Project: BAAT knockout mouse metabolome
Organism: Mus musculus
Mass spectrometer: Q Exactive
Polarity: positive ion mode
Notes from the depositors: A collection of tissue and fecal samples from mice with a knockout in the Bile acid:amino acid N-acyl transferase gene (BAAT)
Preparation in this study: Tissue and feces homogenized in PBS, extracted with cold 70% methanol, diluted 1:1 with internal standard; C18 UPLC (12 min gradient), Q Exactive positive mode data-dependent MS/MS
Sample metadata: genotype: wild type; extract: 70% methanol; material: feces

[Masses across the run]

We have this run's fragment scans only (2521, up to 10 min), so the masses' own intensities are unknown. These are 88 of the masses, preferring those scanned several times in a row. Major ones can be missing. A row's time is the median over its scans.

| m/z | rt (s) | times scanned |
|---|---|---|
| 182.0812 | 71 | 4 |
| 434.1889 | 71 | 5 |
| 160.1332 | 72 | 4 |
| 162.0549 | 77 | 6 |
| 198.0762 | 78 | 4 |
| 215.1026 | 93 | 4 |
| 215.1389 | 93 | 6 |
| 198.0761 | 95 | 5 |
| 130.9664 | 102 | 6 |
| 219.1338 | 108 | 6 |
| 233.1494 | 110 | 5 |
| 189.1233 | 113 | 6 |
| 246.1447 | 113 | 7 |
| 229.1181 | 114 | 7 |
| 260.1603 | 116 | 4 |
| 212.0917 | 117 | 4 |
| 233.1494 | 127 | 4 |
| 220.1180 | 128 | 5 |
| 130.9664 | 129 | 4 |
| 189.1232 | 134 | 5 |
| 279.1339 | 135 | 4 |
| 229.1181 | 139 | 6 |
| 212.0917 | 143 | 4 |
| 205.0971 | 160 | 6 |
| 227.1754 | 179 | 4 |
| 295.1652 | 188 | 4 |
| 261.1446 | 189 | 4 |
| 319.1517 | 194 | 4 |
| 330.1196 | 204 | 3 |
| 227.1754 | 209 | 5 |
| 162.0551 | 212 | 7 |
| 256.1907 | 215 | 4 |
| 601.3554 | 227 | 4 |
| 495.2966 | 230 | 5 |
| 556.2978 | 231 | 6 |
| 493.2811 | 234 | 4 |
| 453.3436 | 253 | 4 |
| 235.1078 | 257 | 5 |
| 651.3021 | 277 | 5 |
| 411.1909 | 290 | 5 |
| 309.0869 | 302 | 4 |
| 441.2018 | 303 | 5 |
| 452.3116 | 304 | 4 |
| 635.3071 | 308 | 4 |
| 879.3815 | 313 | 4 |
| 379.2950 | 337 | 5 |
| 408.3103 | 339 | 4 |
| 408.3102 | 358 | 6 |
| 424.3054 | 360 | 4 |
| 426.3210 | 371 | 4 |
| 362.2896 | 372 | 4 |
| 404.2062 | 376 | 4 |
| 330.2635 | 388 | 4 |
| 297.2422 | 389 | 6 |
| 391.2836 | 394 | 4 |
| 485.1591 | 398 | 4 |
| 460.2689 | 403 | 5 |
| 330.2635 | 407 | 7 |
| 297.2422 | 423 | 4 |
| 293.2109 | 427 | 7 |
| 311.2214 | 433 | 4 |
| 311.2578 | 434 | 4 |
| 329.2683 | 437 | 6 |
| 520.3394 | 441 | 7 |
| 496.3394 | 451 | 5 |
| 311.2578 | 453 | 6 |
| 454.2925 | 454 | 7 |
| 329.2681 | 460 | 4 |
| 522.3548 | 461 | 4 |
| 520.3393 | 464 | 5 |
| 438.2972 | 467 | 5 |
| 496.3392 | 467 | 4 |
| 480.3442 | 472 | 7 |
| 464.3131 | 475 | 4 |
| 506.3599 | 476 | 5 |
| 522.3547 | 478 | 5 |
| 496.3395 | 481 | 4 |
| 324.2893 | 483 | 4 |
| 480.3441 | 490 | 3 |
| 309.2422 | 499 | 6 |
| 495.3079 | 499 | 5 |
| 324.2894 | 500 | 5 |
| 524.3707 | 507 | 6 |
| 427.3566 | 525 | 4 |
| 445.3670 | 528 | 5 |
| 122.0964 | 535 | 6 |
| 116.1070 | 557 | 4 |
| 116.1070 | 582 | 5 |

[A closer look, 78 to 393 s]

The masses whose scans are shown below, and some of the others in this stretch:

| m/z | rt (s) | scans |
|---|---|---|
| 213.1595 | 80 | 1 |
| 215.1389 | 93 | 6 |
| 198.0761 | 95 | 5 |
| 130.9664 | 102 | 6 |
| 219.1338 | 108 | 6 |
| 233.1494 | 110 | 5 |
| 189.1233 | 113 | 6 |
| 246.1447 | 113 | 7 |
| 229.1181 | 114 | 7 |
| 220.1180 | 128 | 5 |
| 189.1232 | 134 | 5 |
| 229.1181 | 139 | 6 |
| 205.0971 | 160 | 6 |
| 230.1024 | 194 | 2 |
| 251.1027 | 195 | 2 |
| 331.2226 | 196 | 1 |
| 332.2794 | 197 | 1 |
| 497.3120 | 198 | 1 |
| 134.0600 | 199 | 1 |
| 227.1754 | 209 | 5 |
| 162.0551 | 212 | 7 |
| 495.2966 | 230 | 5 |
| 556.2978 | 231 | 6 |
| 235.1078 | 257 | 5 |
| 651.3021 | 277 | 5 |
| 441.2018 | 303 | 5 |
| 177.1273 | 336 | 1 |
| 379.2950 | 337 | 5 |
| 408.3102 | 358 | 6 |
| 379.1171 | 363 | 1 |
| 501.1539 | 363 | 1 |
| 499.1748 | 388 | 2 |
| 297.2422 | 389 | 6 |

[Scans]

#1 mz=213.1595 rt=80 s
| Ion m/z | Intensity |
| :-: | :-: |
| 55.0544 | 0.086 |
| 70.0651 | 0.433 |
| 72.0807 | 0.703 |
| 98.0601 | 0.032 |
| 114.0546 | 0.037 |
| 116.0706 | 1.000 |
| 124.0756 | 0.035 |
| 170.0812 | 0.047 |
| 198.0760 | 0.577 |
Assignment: The ion is C11H21N2O2+.
Assigned peaks: m/z 116.0706 C5H10NO2+ (loss of C6H11N) | m/z 72.0807 C4H10N+ | m/z 70.0651 C4H8N+ | m/z 55.0544 C4H7+

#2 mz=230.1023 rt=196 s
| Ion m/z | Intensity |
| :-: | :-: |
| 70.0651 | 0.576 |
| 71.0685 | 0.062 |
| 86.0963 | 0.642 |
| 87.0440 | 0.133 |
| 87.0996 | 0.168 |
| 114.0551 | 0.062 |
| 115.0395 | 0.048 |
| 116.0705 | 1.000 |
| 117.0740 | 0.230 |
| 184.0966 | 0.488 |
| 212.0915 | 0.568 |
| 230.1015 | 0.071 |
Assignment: C10H16NO5+; most likely C10H15NO5 as [M+H]+. No structure assigned. Likely class: Carboxylic acids and derivatives.
Candidates for C10H15NO5 [M+H]+, with the chance of each: 1-(4-carboxybutanoyl)pyrrolidine-2-carboxylic acid, O=C(O)CCCC(=O)N1CCCC1C(=O)O: 0.16 | CC(CC(=O)O)C(=O)N1CCCC1C(=O)O: 0.16 | 1-[(3R)-3-carboxybutanoyl]pyrrolidine-2-carboxylic acid, CC(CC(=O)N1CCCC1C(=O)O)C(=O)O: 0.16 | other: 0.52
Assigned peaks: m/z 230.1015 C10H16NO5+ precursor | m/z 212.0915 C10H14NO4+ (loss of H2O) | m/z 184.0966 C9H14NO3+ (loss of CH2O2) | m/z 116.0705 C5H10NO2+ | m/z 115.0395 C5H7O3+ | m/z 114.0551 C5H8NO2+ | m/z 87.0440 C4H7O2+ | m/z 86.0963 C5H12N+ | m/z 70.0651 C4H8N+

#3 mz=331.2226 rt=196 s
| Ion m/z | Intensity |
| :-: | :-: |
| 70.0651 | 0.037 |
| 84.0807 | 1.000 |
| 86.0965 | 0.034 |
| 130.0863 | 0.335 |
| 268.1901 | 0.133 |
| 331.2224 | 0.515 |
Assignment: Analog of Lys-C8:0 (CCCCCCCC(=O)NC(CCCCN)C(=O)O); mass difference +58.0055, +C2H2O2. That gives C16H30N2O5 ([M+H]+). The scaffold is a hypothesis.
Assigned peaks: m/z 331.2224 C16H31N2O5+ precursor | m/z 268.1901 C15H26NO3+ (loss of CH5NO2) | m/z 130.0863 C6H12NO2+ | m/z 86.0965 C5H12N+ | m/z 84.0807 C5H10N+ | m/z 70.0651 C4H8N+

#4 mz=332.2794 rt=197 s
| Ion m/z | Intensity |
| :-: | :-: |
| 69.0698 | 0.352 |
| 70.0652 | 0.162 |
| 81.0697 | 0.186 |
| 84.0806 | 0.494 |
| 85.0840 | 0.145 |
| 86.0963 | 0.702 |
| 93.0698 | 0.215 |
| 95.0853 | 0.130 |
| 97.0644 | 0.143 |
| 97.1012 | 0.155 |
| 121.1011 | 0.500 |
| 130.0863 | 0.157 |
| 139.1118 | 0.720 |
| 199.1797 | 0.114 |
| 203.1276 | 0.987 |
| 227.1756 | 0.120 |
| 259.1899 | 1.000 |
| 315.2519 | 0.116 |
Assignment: The ion is C18H38NO4+. Likely class: Fatty Acyls.
Assigned peaks: m/z 315.2519 C18H35O4+ (loss of NH3) | m/z 259.1899 C14H27O4+ (loss of C4H11N) | m/z 203.1276 C10H19O4+ | m/z 139.1118 C9H15O+ | m/z 121.1011 C9H13+ | m/z 97.1012 C7H13+ | m/z 97.0644 C6H9O+ | m/z 95.0853 C7H11+ | m/z 93.0698 C7H9+ | m/z 81.0697 C6H9+ | m/z 69.0698 C5H9+

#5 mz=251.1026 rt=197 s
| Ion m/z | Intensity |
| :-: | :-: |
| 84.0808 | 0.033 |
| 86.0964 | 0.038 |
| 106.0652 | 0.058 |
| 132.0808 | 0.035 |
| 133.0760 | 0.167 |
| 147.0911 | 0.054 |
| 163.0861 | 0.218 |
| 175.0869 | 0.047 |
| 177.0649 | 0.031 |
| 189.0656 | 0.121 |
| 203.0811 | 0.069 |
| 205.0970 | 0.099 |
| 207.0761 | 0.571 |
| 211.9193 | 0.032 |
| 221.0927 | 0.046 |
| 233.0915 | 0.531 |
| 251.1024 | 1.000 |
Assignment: The ion is C12H15N2O4+.
Assigned peaks: m/z 251.1024 C12H15N2O4+ precursor | m/z 233.0915 C12H13N2O3+ (loss of H2O) | m/z 221.0927 C11H13N2O3+ (loss of CH2O) | m/z 207.0761 C10H11N2O3+ (loss of C2H4O) | m/z 205.0970 C11H13N2O2+ (loss of CH2O2) | m/z 203.0811 C11H11N2O2+ (loss of CH4O2) | m/z 189.0656 C10H9N2O2+ (loss of C2H6O2) | m/z 177.0649 C9H9N2O2+ (loss of C3H6O2) | m/z 175.0869 C10H11N2O+ (loss of C2H4O3) | m/z 163.0861 C9H11N2O+ (loss of C3H4O3) | m/z 147.0911 C9H11N2+ | m/z 133.0760 C8H9N2+ | m/z 132.0808 C9H10N+ | m/z 106.0652 C7H8N+ | m/z 84.0808 C5H10N+

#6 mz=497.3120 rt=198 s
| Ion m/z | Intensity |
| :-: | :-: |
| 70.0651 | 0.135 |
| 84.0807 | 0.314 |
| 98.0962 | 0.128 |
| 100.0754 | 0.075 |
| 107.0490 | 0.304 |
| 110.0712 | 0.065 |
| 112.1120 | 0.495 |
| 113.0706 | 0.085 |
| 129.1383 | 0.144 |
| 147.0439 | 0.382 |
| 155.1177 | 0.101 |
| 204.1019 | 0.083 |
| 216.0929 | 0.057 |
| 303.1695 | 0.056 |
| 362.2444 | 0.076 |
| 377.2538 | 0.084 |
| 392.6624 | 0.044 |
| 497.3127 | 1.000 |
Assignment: C28H41N4O4+; most likely C28H40N4O4 as [M+H]+. No structure assigned.
Candidates for C28H40N4O4 [M+H]+, with the chance of each: O=C1CC(c2ccc(O)cc2)NCCCNCCCCN(C(=O)CCc2ccc(O)cc2)CCCN1 (in silico): 0.20 | other: 0.80
Assigned peaks: m/z 497.3127 C28H41N4O4+ precursor | m/z 377.2538 C20H33N4O3+ | m/z 362.2444 C20H32N3O3+ | m/z 303.1695 C17H23N2O3+ | m/z 216.0929 C17H12+• | m/z 204.1019 C12H14NO2+ | m/z 155.1177 C8H15N2O+ | m/z 147.0439 C9H7O2+ | m/z 129.1383 C7H17N2+ | m/z 113.0706 C5H9N2O+ | m/z 112.1120 C7H14N+ | m/z 110.0712 C5H8N3+ | m/z 107.0490 C7H7O+ | m/z 100.0754 C5H10NO+ | m/z 98.0962 C6H12N+ | m/z 84.0807 C5H10N+ | m/z 70.0651 C4H8N+

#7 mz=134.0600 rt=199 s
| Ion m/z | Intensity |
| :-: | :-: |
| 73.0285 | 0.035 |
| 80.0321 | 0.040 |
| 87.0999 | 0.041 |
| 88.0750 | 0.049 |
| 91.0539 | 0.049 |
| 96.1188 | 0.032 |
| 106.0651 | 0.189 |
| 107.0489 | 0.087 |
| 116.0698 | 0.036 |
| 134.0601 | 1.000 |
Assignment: C8H8NO+; most likely C8H7NO as [M+H]+. No structure assigned.
Candidates for C8H7NO [M+H]+, with the chance of each: Isoindolin-1-one, OC1=NCc2ccccc21: 0.24 | 1,2-dihydrocyclopenta[c]pyridin-3-one, O=C1C=C2C=CC=C2CN1: 0.12 | 2,3-dihydroindol-7-one, O=C1C=CC=C2CCN=C12: 0.06 | other: 0.58
Assigned peaks: m/z 134.0601 C8H8NO+ precursor | m/z 107.0489 C7H7O+ (loss of HCN) | m/z 106.0651 C7H8N+ (loss of CO) | m/z 91.0539 C7H7+ (loss of HNCO)

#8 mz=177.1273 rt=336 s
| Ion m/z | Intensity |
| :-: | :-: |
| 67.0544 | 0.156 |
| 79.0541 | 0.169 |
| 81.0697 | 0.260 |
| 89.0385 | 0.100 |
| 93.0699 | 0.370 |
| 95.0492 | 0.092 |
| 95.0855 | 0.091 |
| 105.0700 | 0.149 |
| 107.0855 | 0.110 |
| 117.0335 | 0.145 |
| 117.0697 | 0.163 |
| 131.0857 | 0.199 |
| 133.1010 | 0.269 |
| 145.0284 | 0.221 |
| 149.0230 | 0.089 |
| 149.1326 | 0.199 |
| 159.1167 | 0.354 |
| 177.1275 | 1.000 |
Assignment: The ion is C12H17O+.
Assigned peaks: m/z 177.1275 C12H17O+ precursor | m/z 159.1167 C12H15+ (loss of H2O) | m/z 149.1326 C11H17+ (loss of CO) | m/z 133.1010 C10H13+ (loss of C2H4O) | m/z 131.0857 C10H11+ (loss of C2H6O) | m/z 117.0697 C9H9+ (loss of C3H8O) | m/z 107.0855 C8H11+ (loss of C4H6O) | m/z 105.0700 C8H9+ (loss of C4H8O) | m/z 95.0855 C7H11+ (loss of C5H6O) | m/z 95.0492 C6H7O+ (loss of C6H10) | m/z 93.0699 C7H9+ (loss of C5H8O) | m/z 89.0385 C7H5+ (loss of C5H12O) | m/z 81.0697 C6H9+ (loss of C6H8O) | m/z 79.0541 C6H7+ (loss of C6H10O) | m/z 67.0544 C5H7+

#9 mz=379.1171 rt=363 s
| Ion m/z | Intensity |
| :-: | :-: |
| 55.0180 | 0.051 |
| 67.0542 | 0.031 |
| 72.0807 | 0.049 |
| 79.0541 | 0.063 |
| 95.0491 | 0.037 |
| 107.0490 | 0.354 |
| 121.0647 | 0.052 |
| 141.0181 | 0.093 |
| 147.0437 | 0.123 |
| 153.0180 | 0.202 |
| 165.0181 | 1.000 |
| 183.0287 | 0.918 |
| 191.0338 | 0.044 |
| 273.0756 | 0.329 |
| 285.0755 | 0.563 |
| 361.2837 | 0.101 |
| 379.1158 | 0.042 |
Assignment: The ion is C22H19O6+. Likely class: Diarylheptanoids.
Assigned peaks: m/z 379.1158 C22H19O6+ precursor | m/z 285.0755 C16H13O5+ (loss of C6H6O) | m/z 273.0756 C15H13O5+ | m/z 191.0338 C10H7O4+ | m/z 183.0287 C8H7O5+ | m/z 165.0181 C8H5O4+ | m/z 153.0180 C7H5O4+ | m/z 147.0437 C9H7O2+ | m/z 141.0181 C6H5O4+ | m/z 121.0647 C8H9O+ | m/z 107.0490 C7H7O+ | m/z 79.0541 C6H7+ | m/z 55.0180 C3H3O+

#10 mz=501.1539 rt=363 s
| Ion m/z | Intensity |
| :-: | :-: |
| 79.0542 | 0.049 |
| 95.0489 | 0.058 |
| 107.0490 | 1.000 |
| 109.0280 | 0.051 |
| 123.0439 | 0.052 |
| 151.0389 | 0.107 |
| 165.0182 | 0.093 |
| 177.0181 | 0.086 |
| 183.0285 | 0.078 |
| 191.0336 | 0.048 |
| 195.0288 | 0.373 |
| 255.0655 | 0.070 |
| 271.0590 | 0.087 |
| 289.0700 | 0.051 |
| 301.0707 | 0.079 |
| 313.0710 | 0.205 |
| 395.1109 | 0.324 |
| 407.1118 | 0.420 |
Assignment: C29H25O8+; most likely C29H24O8 as [M+H]+. No structure assigned. Likely class: Diarylheptanoids.
Candidates for C29H24O8 [M+H]+, with the chance of each: gericudranin D, O=C1c2c(O)c(Cc3ccc(O)cc3)c(O)c(Cc3ccc(O)cc3)c2OC(c2ccc(O)cc2)C1O: 0.14 | other: 0.86
Assigned peaks: m/z 407.1118 C23H19O7+ (loss of C6H6O) | m/z 313.0710 C17H13O6+ | m/z 301.0707 C16H13O6+ | m/z 289.0700 C15H13O6+ | m/z 271.0590 C15H11O5+ | m/z 255.0655 C15H11O4+ | m/z 195.0288 C9H7O5+ | m/z 191.0336 C10H7O4+ | m/z 183.0285 C8H7O5+ | m/z 177.0181 C9H5O4+ | m/z 165.0182 C8H5O4+ | m/z 151.0389 C8H7O3+ | m/z 123.0439 C7H7O2+ | m/z 109.0280 C6H5O2+ | m/z 107.0490 C7H7O+ | m/z 95.0489 C6H7O+ | m/z 79.0542 C6H7+

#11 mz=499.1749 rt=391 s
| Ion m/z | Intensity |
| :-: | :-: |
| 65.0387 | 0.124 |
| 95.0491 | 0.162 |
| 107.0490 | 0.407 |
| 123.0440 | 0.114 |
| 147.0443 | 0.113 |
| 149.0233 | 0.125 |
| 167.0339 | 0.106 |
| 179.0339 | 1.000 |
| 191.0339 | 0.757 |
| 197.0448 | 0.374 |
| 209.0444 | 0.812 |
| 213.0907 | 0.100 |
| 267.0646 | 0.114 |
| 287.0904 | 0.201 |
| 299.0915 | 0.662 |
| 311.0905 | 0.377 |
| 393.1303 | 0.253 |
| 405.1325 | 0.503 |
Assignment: C30H27O7+; most likely C30H26O7 as [M+H]+. No structure assigned. Likely class: Diarylheptanoids.
Candidates for C30H26O7 [M+H]+, with the chance of each: COc1c(Cc2ccccc2O)c(O)c2c(c1Cc1ccccc1O)OC(c1ccc(O)cc1)CC2=O (in silico): 0.04 | COc1c(Cc2ccccc2O)c(O)c(Cc2ccccc2O)c(O)c1C(=O)C=Cc1cccc(O)c1 (in silico): 0.03 | COc1c(Cc2ccccc2O)c(O)c(Cc2ccccc2O)c2c1C(=O)CC(c1ccc(O)cc1)O2 (in silico): 0.03 | other: 0.90
Assigned peaks: m/z 405.1325 C24H21O6+ (loss of C6H6O) | m/z 311.0905 C18H15O5+ | m/z 299.0915 C17H15O5+ | m/z 287.0904 C16H15O5+ | m/z 267.0646 C16H11O4+ | m/z 213.0907 C14H13O2+ | m/z 209.0444 C10H9O5+ | m/z 197.0448 C9H9O5+ | m/z 191.0339 C10H7O4+ | m/z 179.0339 C9H7O4+ | m/z 167.0339 C8H7O4+ | m/z 149.0233 C8H5O3+ | m/z 147.0443 C9H7O2+ | m/z 123.0440 C7H7O2+ | m/z 107.0490 C7H7O+ | m/z 95.0491 C6H7O+ | m/z 65.0387 C5H5+

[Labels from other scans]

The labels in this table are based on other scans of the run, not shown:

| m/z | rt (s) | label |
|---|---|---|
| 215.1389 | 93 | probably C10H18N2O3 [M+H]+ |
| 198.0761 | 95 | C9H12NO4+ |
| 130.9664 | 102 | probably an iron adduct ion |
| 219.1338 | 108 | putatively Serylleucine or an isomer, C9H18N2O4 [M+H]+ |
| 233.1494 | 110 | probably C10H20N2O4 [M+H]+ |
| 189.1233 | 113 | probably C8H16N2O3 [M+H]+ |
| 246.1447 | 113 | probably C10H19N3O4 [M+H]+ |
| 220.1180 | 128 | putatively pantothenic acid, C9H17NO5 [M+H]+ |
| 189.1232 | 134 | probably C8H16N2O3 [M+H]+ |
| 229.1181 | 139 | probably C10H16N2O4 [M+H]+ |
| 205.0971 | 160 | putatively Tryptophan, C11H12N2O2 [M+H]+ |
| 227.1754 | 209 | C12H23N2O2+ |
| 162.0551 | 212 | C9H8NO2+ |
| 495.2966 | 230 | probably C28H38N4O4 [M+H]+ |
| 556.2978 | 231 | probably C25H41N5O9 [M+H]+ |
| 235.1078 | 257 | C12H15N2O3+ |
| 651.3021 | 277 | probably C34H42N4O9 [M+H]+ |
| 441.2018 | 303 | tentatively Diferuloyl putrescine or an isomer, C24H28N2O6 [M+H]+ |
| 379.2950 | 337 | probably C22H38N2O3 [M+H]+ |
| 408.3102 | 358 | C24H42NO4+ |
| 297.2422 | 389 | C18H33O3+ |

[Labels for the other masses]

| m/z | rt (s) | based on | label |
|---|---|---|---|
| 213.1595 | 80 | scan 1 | C11H21N2O2+ |
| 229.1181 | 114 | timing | probably [M+H-NH3]+ of the molecule that gives 246.1447 (C10H19N3O4) |
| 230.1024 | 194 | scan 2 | probably C10H15NO5 [M+H]+ |
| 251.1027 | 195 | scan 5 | C12H15N2O4+ |
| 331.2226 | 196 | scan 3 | probably C16H30N2O5 [M+H]+ |
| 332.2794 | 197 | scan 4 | C18H38NO4+ |
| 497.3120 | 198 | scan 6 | probably C28H40N4O4 [M+H]+ |
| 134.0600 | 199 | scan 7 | probably C8H7NO [M+H]+ |
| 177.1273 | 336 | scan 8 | C12H17O+ |
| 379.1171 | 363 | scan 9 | C22H19O6+ |
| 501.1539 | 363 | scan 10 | probably C29H24O8 [M+H]+ |
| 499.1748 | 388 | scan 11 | probably C30H26O7 [M+H]+ |

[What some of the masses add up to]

- At 113 s, 2 masses probably come from one molecule, C10H19N3O4: 246.1447 [M+H]+ and 229.1181 [M+H-NH3]+.